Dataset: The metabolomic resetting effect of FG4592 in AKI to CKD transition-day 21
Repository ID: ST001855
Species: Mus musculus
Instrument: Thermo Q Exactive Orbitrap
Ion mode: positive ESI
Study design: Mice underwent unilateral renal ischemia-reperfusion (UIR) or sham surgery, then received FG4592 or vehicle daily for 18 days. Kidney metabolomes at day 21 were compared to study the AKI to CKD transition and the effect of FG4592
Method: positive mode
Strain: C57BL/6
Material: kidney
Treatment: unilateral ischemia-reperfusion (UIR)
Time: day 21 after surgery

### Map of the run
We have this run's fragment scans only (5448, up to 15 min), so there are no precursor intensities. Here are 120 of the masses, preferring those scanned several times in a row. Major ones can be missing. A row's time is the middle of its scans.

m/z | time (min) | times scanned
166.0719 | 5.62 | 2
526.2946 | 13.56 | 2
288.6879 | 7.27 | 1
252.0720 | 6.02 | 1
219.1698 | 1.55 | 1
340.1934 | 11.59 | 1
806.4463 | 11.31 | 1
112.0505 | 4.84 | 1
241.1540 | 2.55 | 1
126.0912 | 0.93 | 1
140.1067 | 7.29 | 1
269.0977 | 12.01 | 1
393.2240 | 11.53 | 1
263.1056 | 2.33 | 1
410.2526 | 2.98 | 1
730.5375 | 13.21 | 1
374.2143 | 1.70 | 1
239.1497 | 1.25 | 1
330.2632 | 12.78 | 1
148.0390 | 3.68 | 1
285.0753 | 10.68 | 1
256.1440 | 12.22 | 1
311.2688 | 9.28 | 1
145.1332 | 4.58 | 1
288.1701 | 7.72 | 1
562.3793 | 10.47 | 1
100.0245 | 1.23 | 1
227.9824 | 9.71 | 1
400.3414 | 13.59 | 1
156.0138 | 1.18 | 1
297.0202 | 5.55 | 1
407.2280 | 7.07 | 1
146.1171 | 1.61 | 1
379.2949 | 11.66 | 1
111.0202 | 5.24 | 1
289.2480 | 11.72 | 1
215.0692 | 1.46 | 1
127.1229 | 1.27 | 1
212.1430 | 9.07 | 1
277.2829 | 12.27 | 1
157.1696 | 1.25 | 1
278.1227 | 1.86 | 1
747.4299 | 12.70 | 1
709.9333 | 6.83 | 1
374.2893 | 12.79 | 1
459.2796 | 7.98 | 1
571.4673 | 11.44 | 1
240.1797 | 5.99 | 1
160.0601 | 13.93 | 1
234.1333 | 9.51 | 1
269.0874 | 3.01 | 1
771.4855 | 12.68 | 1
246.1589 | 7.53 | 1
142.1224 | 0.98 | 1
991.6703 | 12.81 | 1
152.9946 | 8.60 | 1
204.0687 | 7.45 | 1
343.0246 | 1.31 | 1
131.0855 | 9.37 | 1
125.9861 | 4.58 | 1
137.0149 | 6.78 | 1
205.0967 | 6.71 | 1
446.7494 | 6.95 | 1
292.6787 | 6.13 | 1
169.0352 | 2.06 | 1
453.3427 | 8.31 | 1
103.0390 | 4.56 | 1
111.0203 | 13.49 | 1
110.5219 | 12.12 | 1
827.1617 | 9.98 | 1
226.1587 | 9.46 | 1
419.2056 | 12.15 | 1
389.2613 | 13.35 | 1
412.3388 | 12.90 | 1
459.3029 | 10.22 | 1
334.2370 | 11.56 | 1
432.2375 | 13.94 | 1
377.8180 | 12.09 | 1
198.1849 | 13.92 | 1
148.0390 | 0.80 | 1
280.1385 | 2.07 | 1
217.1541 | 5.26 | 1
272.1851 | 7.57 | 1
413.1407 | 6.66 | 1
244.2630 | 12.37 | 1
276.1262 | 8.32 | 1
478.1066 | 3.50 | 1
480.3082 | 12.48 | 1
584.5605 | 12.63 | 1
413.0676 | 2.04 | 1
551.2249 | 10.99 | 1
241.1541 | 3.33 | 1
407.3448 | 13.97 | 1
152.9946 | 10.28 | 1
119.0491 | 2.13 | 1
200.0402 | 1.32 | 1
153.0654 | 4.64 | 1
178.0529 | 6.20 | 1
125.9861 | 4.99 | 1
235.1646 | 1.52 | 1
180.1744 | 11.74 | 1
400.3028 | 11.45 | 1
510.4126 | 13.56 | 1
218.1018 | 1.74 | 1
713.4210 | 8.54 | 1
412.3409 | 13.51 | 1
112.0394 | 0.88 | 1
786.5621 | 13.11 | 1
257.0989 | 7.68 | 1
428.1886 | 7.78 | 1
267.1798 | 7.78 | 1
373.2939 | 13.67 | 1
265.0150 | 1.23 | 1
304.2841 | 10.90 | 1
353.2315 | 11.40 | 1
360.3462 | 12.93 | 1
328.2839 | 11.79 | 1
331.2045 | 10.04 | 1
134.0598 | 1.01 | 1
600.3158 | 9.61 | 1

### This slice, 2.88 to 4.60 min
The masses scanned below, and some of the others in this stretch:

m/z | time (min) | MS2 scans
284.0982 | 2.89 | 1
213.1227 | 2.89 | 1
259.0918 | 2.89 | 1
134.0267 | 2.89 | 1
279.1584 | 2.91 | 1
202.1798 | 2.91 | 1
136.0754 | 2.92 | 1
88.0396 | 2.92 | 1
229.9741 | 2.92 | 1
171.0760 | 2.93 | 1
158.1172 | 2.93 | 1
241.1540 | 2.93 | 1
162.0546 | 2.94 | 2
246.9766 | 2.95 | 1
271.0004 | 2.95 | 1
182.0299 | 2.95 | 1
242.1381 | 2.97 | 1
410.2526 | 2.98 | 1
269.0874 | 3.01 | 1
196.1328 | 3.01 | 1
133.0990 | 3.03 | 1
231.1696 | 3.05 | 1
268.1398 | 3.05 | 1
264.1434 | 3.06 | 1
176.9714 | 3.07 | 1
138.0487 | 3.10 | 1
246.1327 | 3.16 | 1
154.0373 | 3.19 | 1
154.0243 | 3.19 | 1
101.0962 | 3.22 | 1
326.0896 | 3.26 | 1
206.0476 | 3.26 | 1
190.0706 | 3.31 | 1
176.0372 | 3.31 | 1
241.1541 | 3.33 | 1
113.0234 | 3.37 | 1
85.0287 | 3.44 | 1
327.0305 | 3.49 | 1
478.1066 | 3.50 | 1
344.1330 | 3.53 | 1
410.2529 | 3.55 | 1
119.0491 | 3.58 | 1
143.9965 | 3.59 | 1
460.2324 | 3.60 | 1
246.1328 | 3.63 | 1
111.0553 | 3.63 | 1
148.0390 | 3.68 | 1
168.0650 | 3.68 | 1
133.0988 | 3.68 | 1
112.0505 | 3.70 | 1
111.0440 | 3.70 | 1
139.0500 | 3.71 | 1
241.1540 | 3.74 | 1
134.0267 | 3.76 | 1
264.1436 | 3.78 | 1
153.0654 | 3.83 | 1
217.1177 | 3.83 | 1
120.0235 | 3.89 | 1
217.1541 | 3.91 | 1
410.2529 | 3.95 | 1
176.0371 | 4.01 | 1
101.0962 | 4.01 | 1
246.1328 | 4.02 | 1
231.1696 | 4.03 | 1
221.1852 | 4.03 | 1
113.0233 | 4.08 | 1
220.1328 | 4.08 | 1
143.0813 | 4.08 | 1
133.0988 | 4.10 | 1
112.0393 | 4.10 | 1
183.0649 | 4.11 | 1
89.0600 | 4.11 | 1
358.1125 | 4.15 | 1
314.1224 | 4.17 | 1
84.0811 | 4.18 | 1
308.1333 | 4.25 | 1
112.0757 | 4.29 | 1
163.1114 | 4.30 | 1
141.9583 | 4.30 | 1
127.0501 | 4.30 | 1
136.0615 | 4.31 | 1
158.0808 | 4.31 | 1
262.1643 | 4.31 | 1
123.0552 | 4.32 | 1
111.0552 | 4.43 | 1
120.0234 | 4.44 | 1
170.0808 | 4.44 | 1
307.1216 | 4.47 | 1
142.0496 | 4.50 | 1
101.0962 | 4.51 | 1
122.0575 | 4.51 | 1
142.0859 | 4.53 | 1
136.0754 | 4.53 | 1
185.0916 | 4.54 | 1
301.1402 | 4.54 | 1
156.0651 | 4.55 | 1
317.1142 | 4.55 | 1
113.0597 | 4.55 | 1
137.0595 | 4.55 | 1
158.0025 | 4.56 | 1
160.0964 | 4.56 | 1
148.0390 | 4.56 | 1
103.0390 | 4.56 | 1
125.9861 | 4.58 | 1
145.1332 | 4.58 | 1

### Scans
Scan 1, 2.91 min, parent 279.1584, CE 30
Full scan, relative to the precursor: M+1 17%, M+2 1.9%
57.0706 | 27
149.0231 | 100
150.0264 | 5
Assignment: [M+H]+ of C16H22O4; a weak lead is Dibutyl phthalate, CCCCOC(=O)c1ccccc1C(=O)OCCCC or something close to it. Estimated probability 0.55. Class: Benzene and substituted derivatives.
Annotated peaks: 57.0706 C4H9+ | 149.0231 C8H5O3+

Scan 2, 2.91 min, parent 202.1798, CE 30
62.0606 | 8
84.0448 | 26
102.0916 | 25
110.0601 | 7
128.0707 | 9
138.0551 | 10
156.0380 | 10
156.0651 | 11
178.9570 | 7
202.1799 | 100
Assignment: Best ion formula, uncertain: C11H24NO2+. Estimated probability 0.78. The spectrum may be mixed.
Annotated peaks: 62.0606 C2H8NO+ | 84.0448 C4H6NO+ | 102.0916 C5H12NO+ | 202.1799 C11H24NO2+ precursor

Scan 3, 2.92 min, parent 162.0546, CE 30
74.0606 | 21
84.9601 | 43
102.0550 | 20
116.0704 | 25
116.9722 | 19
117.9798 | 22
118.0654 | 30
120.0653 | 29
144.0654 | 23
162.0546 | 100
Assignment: Mass differences fit CO2 to 118.0654. Small ions: 118.0654 C8H8N+, 74.0606 C3H8NO+. The spectrum may be mixed.

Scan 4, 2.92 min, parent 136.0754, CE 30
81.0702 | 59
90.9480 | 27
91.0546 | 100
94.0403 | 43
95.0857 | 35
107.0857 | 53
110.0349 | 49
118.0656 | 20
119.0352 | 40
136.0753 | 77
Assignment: Ion formula C8H10NO+; adduct and structure open. Possibly formed in the source. The spectrum may be mixed.

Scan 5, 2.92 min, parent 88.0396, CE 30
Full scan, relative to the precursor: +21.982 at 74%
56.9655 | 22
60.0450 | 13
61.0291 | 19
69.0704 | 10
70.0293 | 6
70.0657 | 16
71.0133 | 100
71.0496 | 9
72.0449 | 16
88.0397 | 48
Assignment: Mass differences fit NH3 to 71.0133, HCN to 61.0291, CO to 60.0450. Candidate ion formulas, none certain: C3H6NO2+ 0.76. Under C3H6NO2+: fragment formulas: 71.0133 C3H3O2+, 70.0293 C3H4NO+, 61.0291 C2H5O2+, 60.0450 C2H6NO+.

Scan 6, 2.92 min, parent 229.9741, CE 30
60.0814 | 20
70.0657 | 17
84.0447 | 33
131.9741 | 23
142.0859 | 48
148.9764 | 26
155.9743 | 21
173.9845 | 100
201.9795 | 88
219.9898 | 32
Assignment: Probably not a sample metabolite as such: iron adduct ion, FeC6H8NO5+. Estimated probability 0.73.

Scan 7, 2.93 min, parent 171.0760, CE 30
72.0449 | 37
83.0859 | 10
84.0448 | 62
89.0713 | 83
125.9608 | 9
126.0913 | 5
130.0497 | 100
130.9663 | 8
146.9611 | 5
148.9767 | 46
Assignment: Tentatively Aceglutamide, CC(=O)NC(CCC(N)=O)C(=O)O (C7H12N2O4, [M+H-H2O]+). Estimated probability 0.55. The spectrum may be mixed.
Candidates for C7H12N2O4 [M+H-H2O]+, with the chance of each: Aceglutamide, CC(=O)NC(CCC(N)=O)C(=O)O: 0.55 | none of these: 0.45
Annotated peaks: 72.0449 C3H6NO+ loss of C4H5NO2 | 83.0859 C6H11+ loss of CN2O3 | 84.0448 C4H6NO+ loss of C3H5NO2 | 89.0713 C3H9N2O+ loss of C4H2O2 | 130.0497 C5H8NO3+ loss of C2H3N

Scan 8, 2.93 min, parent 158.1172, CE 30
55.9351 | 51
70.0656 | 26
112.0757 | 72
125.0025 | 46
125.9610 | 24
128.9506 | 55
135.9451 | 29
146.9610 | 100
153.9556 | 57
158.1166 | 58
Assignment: C8H16NO2+; most likely C8H15NO2 as [M+H]+. No structure assigned. Some main peaks are unassigned, so the spectrum may be mixed. The spectrum may be mixed.

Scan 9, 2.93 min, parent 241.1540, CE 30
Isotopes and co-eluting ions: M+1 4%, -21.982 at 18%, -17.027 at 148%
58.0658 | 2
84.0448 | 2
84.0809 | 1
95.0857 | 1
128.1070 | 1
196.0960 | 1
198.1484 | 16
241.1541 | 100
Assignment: Best ion formula, uncertain: C12H21N2O3+. Estimated probability 0.62.
Candidates, with the chance of each: Lorbamate, CCCC(C)(COC(N)=O)COC(=O)NC1CC1 as [M+H-H2O]+: 0.15 | N,N-dimethyl-prolyl-proline, C[N+]1(C)CCCC1C(=O)N1CCCC1C(=O)O as [M]+: 0.04 | none of these: 0.81
Annotated peaks: 58.0658 C3H8N+ | 84.0448 C4H6NO+ | 84.0809 C5H10N+ | 95.0857 C7H11+ | 128.1070 C7H14NO+ | 198.1484 C11H20NO2+ loss of HNCO | 241.1541 C12H21N2O3+ precursor

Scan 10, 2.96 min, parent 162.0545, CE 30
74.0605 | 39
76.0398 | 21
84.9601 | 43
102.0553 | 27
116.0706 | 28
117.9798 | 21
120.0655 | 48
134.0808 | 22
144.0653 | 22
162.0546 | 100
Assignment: Best ion formula, uncertain: C9H8NO2+. A better scan would help confirm this. The spectrum may be mixed.

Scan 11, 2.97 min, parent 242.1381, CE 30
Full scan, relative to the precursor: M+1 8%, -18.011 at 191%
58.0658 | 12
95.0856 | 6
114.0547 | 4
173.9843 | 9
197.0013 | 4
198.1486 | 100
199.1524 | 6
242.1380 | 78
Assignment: Ion formula C12H20NO4+; adduct and structure open. Estimated probability 0.99.
Annotated peaks: 58.0658 C3H8N+ | 95.0856 C7H11+ | 114.0547 C5H8NO2+ | 198.1486 C11H20NO2+ loss of CO2 | 242.1380 C12H20NO4+ precursor

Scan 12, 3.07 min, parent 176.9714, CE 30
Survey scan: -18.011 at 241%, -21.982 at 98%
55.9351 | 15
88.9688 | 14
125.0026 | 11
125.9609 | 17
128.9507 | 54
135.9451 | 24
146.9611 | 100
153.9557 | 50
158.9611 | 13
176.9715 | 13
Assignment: Reads as inorganic or metal-containing ion. Estimated probability 0.80.

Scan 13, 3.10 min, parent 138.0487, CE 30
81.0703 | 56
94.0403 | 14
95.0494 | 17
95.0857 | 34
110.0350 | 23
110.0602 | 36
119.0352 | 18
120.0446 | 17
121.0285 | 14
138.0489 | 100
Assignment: Best ion formula, uncertain: C5H5N4O+. What was isolated is the M+1 isotope of that ion. The spectrum may be mixed.

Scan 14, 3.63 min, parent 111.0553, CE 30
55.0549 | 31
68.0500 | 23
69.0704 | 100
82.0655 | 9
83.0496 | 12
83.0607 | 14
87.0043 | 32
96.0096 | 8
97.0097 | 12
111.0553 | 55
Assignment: Best ion formula, uncertain: C5H7N2O+. The call may need more than this one scan. The spectrum may be mixed.

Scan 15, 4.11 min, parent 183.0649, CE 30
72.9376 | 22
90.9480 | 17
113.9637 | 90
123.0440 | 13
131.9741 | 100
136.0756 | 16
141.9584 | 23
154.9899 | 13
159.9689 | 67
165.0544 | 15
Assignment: C9H11O4+; most likely C9H10O4 as [M+H]+. No structure assigned. Some main peaks are unassigned, so the spectrum may be mixed. The spectrum may be mixed.

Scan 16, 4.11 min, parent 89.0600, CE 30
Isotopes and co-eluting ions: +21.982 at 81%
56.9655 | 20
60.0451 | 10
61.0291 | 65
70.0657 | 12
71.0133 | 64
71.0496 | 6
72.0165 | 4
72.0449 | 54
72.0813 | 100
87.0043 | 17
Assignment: Mass differences fit C2H4 to 61.0291. Small ions: 71.0496 C4H7O+, 61.0291 C2H5O2+, 60.0451 C2H6NO+.

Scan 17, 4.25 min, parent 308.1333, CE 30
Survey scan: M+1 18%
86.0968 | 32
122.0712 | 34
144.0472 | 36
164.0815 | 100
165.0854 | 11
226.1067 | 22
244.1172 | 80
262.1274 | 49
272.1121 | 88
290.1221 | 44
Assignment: Mass differences fit 2 H2O to 272.1121, CH2O2 + H2O to 244.1172. Small ions: 164.0815 C8H10N3O+, 122.0712 C6H8N3+, 86.0968 C5H12N+. Commonly read as 86.0968 (leucine or isoleucine immonium), though other structures fit.

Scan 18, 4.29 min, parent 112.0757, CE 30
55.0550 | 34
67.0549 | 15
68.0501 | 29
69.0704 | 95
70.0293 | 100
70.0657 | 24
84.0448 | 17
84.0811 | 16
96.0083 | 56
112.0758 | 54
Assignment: C6H10NO+; most likely C6H9NO as [M+H]+. No structure assigned. Estimated probability 0.85. The spectrum may be mixed.
Annotated peaks: 55.0550 C4H7+ loss of C2H3NO | 67.0549 C5H7+ loss of CH3NO | 68.0501 C4H6N+ loss of C2H4O | 69.0704 C5H9+ loss of HNCO | 70.0293 C3H4NO+ loss of C3H6 | 70.0657 C4H8N+ loss of C2H2O | 84.0448 C4H6NO+ loss of C2H4 | 84.0811 C5H10N+ loss of CO | 112.0758 C6H10NO+ precursor

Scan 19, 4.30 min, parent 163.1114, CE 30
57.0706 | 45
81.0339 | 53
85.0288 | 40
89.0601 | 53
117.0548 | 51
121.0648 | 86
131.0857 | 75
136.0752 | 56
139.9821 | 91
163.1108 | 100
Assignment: Best ion formula, uncertain: C11H15O+. The spectrum may be mixed.

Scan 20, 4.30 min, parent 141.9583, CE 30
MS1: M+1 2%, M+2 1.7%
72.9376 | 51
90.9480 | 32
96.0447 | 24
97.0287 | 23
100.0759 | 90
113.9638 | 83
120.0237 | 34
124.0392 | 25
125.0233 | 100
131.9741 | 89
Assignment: Mass differences fit CO to 113.9638.

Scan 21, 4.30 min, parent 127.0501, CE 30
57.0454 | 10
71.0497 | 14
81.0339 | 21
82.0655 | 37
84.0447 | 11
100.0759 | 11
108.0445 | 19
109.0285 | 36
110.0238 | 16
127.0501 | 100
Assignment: C5H7N2O2+; most likely C5H6N2O2 as [M+H]+. No structure assigned. The spectrum may be mixed.

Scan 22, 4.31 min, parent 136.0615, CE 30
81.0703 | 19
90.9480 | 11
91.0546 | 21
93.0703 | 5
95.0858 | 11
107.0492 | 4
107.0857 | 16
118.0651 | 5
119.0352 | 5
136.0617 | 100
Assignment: Best ion formula, uncertain: C5H6N5+. The spectrum may be mixed.

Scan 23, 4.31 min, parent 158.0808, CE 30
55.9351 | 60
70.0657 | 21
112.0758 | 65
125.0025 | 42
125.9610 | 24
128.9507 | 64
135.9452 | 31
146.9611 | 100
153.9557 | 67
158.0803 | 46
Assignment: Ion formula C7H12NO3+; adduct and structure open. A better scan would help confirm this. Some main peaks are unassigned, so the spectrum may be mixed. The spectrum may be mixed.

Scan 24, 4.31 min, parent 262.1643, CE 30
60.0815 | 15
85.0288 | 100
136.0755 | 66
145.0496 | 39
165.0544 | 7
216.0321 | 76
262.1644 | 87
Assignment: Tentatively the lipid CAR 5:0;O (C12H23NO5, [M+H]+). Estimated probability 0.60.
Annotated peaks: 60.0815 C3H10N+ | 85.0288 C4H5O2+ | 136.0755 C8H10NO+ | 145.0496 C6H9O4+ | 262.1644 C12H24NO5+ precursor

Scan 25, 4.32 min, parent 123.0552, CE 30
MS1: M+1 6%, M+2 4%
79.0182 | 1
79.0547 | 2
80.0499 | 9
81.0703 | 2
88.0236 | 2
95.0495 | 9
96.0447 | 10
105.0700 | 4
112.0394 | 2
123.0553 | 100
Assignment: Tentatively Nicotinamide, NC(=O)c1cccnc1 (C6H6N2O, [M+H]+). Estimated probability 0.66. Class: Pyridines and derivatives.
Candidates for C6H6N2O [M+H]+, with the chance of each: Nicotinamide, NC(=O)c1cccnc1: 0.66 | none of these: 0.34
Annotated peaks: 79.0182 C5H3O+ loss of CH4N2 | 80.0499 C5H6N+ loss of HNCO | 96.0447 C5H6NO+ loss of HCN | 123.0553 C6H7N2O+ precursor

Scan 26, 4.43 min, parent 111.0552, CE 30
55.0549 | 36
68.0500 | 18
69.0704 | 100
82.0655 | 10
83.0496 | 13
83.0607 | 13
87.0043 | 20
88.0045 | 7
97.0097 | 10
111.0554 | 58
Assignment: Best ion formula, uncertain: C5H7N2O+. The call may need more than this one scan. The spectrum may be mixed.

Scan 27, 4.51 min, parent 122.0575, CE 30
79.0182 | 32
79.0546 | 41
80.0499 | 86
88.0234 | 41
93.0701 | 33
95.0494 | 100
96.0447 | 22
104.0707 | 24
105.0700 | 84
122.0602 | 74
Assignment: Small ions: 80.0499 C5H6N+. The spectrum may be mixed.

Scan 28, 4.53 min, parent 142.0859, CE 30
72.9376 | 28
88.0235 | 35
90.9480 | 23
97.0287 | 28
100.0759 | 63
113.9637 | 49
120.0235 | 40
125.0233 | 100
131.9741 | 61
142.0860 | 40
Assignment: Ion formula C7H12NO2+; adduct and structure open. Some main peaks are unassigned, so the spectrum may be mixed. The spectrum may be mixed.

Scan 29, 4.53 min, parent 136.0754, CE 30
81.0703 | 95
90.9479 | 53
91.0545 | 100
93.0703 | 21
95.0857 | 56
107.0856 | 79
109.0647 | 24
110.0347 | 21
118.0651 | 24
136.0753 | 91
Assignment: Best ion formula, uncertain: C8H10NO+. The spectrum may be mixed.

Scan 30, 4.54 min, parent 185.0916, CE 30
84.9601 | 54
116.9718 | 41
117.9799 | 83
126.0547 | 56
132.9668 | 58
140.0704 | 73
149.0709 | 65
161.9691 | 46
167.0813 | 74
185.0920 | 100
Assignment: Best ion formula, uncertain: C8H13N2O3+. Estimated probability 0.77. The spectrum may be mixed.
Annotated peaks: 126.0547 C6H8NO2+ loss of C2H5NO | 140.0704 C7H10NO2+ loss of CH3NO | 149.0709 C8H9N2O+ loss of 2 H2O | 167.0813 C8H11N2O2+ loss of H2O | 185.0920 C8H13N2O3+ precursor

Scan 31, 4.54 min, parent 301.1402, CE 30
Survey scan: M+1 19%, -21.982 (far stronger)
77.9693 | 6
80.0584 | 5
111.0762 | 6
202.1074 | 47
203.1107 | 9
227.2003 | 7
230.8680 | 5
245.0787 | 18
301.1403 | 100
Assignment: Best ion formula, uncertain: C16H22NaO4+. A better scan would help confirm this.

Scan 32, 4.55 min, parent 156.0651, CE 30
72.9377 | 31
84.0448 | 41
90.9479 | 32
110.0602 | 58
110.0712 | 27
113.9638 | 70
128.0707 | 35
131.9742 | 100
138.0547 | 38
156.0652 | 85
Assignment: Ion formula C7H10NO3+; adduct and structure open. Possibly formed in the source. The spectrum may be mixed.

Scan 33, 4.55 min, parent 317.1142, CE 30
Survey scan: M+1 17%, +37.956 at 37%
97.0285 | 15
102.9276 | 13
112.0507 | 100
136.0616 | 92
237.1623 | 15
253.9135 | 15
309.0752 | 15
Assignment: Ion formula C16H22KO4+; adduct and structure open. This ion alone may not settle the call. Some main peaks are unassigned, so the spectrum may be mixed.

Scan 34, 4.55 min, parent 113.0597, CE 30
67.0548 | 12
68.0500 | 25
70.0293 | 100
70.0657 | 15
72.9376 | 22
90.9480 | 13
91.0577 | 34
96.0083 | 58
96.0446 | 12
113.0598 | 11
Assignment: Small ions: 70.0293 C3H4NO+, 68.0500 C4H6N+, 67.0548 C5H7+. The spectrum may be mixed.

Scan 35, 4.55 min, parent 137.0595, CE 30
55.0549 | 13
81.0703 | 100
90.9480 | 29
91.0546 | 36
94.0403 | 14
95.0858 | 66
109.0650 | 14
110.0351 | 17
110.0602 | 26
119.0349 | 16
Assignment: C8H9O2+; most likely C8H8O2 as [M+H]+. No structure assigned. Estimated probability 0.80. The spectrum may be mixed.
Candidates for C8H8O2 [M+H]+, with the chance of each: Phenylacetic acid, O=C(O)Cc1ccccc1: 0.36 | none of these: 0.64
Annotated peaks: 55.0549 C4H7+ loss of C4H2O2 | 81.0703 C6H9+ loss of C2O2 | 91.0546 C7H7+ loss of CH2O2 | 109.0650 C7H9O+ loss of CO

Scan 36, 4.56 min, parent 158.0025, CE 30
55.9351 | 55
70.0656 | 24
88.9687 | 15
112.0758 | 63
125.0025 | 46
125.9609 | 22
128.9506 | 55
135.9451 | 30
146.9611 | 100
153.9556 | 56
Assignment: Probably not a sample metabolite as such: iron adduct ion, FeC5H10O2+. Estimated probability 0.97. The spectrum may be mixed.

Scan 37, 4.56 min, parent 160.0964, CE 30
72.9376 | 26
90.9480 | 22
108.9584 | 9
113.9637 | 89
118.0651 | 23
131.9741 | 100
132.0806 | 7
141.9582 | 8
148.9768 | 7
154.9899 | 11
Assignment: Best ion formula, uncertain: C7H14NO3+. Some main peaks are unassigned, so the spectrum may be mixed. The spectrum may be mixed.

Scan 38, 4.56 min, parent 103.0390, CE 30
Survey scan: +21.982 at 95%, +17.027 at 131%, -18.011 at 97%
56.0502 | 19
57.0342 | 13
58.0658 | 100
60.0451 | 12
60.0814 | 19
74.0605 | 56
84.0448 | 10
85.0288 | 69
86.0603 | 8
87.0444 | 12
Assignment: C4H7O3+; most likely C4H6O3 as [M+H]+. No structure assigned.

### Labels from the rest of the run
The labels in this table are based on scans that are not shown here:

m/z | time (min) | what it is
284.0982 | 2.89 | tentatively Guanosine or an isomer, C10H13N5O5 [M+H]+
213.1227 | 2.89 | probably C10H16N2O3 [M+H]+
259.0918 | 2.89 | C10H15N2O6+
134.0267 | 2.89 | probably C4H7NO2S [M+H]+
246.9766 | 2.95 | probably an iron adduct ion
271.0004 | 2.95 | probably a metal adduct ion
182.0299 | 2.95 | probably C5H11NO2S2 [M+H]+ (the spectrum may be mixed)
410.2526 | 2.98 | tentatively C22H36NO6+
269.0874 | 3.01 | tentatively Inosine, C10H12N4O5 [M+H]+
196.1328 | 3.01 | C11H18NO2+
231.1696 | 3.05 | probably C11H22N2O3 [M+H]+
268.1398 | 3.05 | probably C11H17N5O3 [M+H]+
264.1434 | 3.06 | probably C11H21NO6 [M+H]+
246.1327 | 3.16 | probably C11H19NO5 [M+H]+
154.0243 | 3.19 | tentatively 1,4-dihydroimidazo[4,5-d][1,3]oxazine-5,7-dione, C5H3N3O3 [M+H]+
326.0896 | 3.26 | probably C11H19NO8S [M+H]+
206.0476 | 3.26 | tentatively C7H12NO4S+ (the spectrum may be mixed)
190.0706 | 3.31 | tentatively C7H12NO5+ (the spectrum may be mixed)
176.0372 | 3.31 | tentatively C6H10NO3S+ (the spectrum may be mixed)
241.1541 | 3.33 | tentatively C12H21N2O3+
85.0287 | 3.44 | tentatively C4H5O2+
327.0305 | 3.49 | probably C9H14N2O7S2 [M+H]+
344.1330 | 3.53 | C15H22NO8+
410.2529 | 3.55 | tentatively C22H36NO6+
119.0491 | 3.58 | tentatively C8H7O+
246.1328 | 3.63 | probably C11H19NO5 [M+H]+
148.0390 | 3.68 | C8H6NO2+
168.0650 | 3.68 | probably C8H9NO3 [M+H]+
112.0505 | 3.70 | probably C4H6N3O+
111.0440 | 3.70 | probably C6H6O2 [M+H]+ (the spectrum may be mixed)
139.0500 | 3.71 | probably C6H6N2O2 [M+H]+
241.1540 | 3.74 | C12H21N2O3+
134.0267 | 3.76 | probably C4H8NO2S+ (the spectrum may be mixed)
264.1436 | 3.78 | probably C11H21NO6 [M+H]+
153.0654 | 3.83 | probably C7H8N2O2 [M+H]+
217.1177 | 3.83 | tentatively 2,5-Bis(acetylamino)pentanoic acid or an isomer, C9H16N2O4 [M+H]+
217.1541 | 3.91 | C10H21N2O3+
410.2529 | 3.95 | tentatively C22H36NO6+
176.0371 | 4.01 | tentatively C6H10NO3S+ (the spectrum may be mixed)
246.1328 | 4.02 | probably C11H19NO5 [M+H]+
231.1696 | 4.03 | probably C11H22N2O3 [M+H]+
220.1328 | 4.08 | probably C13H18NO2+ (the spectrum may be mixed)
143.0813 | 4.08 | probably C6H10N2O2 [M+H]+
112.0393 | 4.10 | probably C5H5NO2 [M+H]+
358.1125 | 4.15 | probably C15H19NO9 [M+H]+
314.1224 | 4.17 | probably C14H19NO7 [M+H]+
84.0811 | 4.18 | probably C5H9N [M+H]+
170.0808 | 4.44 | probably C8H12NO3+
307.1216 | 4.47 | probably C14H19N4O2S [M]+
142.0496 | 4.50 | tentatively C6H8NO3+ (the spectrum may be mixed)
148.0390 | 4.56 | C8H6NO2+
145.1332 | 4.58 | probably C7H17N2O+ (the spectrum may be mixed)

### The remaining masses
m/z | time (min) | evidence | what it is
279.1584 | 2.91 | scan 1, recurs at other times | tentatively Dibutyl phthalate or an isomer, C16H22O4 [M+H]+, usually a lab contaminant (perhaps background, or a peak's tail)
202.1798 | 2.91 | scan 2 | tentatively C11H24NO2+ (the spectrum may be mixed)
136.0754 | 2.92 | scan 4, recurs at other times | probably C8H10NO+ (the spectrum may be mixed) (perhaps background, or a peak's tail)
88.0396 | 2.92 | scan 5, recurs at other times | unassigned (perhaps background, or a peak's tail)
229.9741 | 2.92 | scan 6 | probably an iron adduct ion
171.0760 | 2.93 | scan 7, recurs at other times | tentatively Aceglutamide, C7H12N2O4 [M+H-H2O]+ (the spectrum may be mixed) (perhaps background, or a peak's tail)
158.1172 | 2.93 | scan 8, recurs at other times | probably C8H15NO2 [M+H]+ (the spectrum may be mixed) (perhaps background, or a peak's tail)
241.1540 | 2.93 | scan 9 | tentatively C12H21N2O3+
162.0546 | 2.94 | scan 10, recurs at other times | tentatively C9H8NO2+ (the spectrum may be mixed) (perhaps background, or a peak's tail)
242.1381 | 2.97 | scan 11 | C12H20NO4+
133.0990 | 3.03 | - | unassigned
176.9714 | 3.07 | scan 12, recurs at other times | probably an inorganic or metal-containing ion (perhaps background, or a peak's tail)
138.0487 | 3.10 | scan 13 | perhaps an isotope peak of C5H5N4O+
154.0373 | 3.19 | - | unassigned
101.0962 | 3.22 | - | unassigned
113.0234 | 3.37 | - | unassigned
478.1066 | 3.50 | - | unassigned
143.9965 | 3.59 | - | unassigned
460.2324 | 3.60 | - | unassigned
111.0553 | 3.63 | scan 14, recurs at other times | tentatively C5H7N2O+ (the spectrum may be mixed) (perhaps background, or a peak's tail)
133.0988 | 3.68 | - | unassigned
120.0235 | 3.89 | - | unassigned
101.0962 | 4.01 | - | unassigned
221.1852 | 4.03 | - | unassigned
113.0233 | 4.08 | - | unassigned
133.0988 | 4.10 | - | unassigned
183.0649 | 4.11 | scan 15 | probably C9H10O4 [M+H]+ (the spectrum may be mixed)
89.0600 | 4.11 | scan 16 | unassigned
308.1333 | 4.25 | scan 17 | unassigned
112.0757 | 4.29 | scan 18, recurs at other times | probably C6H9NO [M+H]+ (the spectrum may be mixed) (perhaps background, or a peak's tail)
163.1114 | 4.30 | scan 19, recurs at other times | tentatively C11H15O+ (the spectrum may be mixed) (perhaps background, or a peak's tail)
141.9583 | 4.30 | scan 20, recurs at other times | unassigned (perhaps background, or a peak's tail)
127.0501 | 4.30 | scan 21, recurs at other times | probably C5H6N2O2 [M+H]+ (the spectrum may be mixed) (perhaps background, or a peak's tail)
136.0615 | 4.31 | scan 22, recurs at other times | tentatively C5H6N5+ (the spectrum may be mixed) (perhaps background, or a peak's tail)
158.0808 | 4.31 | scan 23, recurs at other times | probably C7H12NO3+ (the spectrum may be mixed) (perhaps background, or a peak's tail)
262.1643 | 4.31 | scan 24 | tentatively CAR 5:0;O, C12H23NO5 [M+H]+
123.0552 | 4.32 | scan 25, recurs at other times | tentatively Nicotinamide, C6H6N2O [M+H]+ (perhaps background, or a peak's tail)
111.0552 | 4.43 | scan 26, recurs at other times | tentatively C5H7N2O+ (the spectrum may be mixed) (perhaps background, or a peak's tail)
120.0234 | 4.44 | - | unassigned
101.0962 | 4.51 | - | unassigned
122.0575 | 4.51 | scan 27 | unassigned
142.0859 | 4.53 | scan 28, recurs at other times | probably C7H12NO2+ (the spectrum may be mixed) (perhaps background, or a peak's tail)
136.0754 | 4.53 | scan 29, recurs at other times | tentatively C8H10NO+ (the spectrum may be mixed) (perhaps background, or a peak's tail)
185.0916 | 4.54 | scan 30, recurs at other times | tentatively C8H13N2O3+ (the spectrum may be mixed) (perhaps background, or a peak's tail)
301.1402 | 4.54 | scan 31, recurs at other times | tentatively C16H22NaO4+ (perhaps background, or a peak's tail)
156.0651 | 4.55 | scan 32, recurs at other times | probably C7H10NO3+ (the spectrum may be mixed) (perhaps background, or a peak's tail)
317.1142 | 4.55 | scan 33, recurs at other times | probably C16H22KO4+ (the spectrum may be mixed) (perhaps background, or a peak's tail)
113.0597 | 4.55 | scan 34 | unassigned
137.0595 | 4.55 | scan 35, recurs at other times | probably C8H8O2 [M+H]+ (the spectrum may be mixed) (perhaps background, or a peak's tail)
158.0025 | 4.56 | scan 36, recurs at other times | probably an iron adduct ion (perhaps background, or a peak's tail)
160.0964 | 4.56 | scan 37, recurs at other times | tentatively C7H14NO3+ (the spectrum may be mixed) (perhaps background, or a peak's tail)
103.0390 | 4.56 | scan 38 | probably C4H6O3 [M+H]+
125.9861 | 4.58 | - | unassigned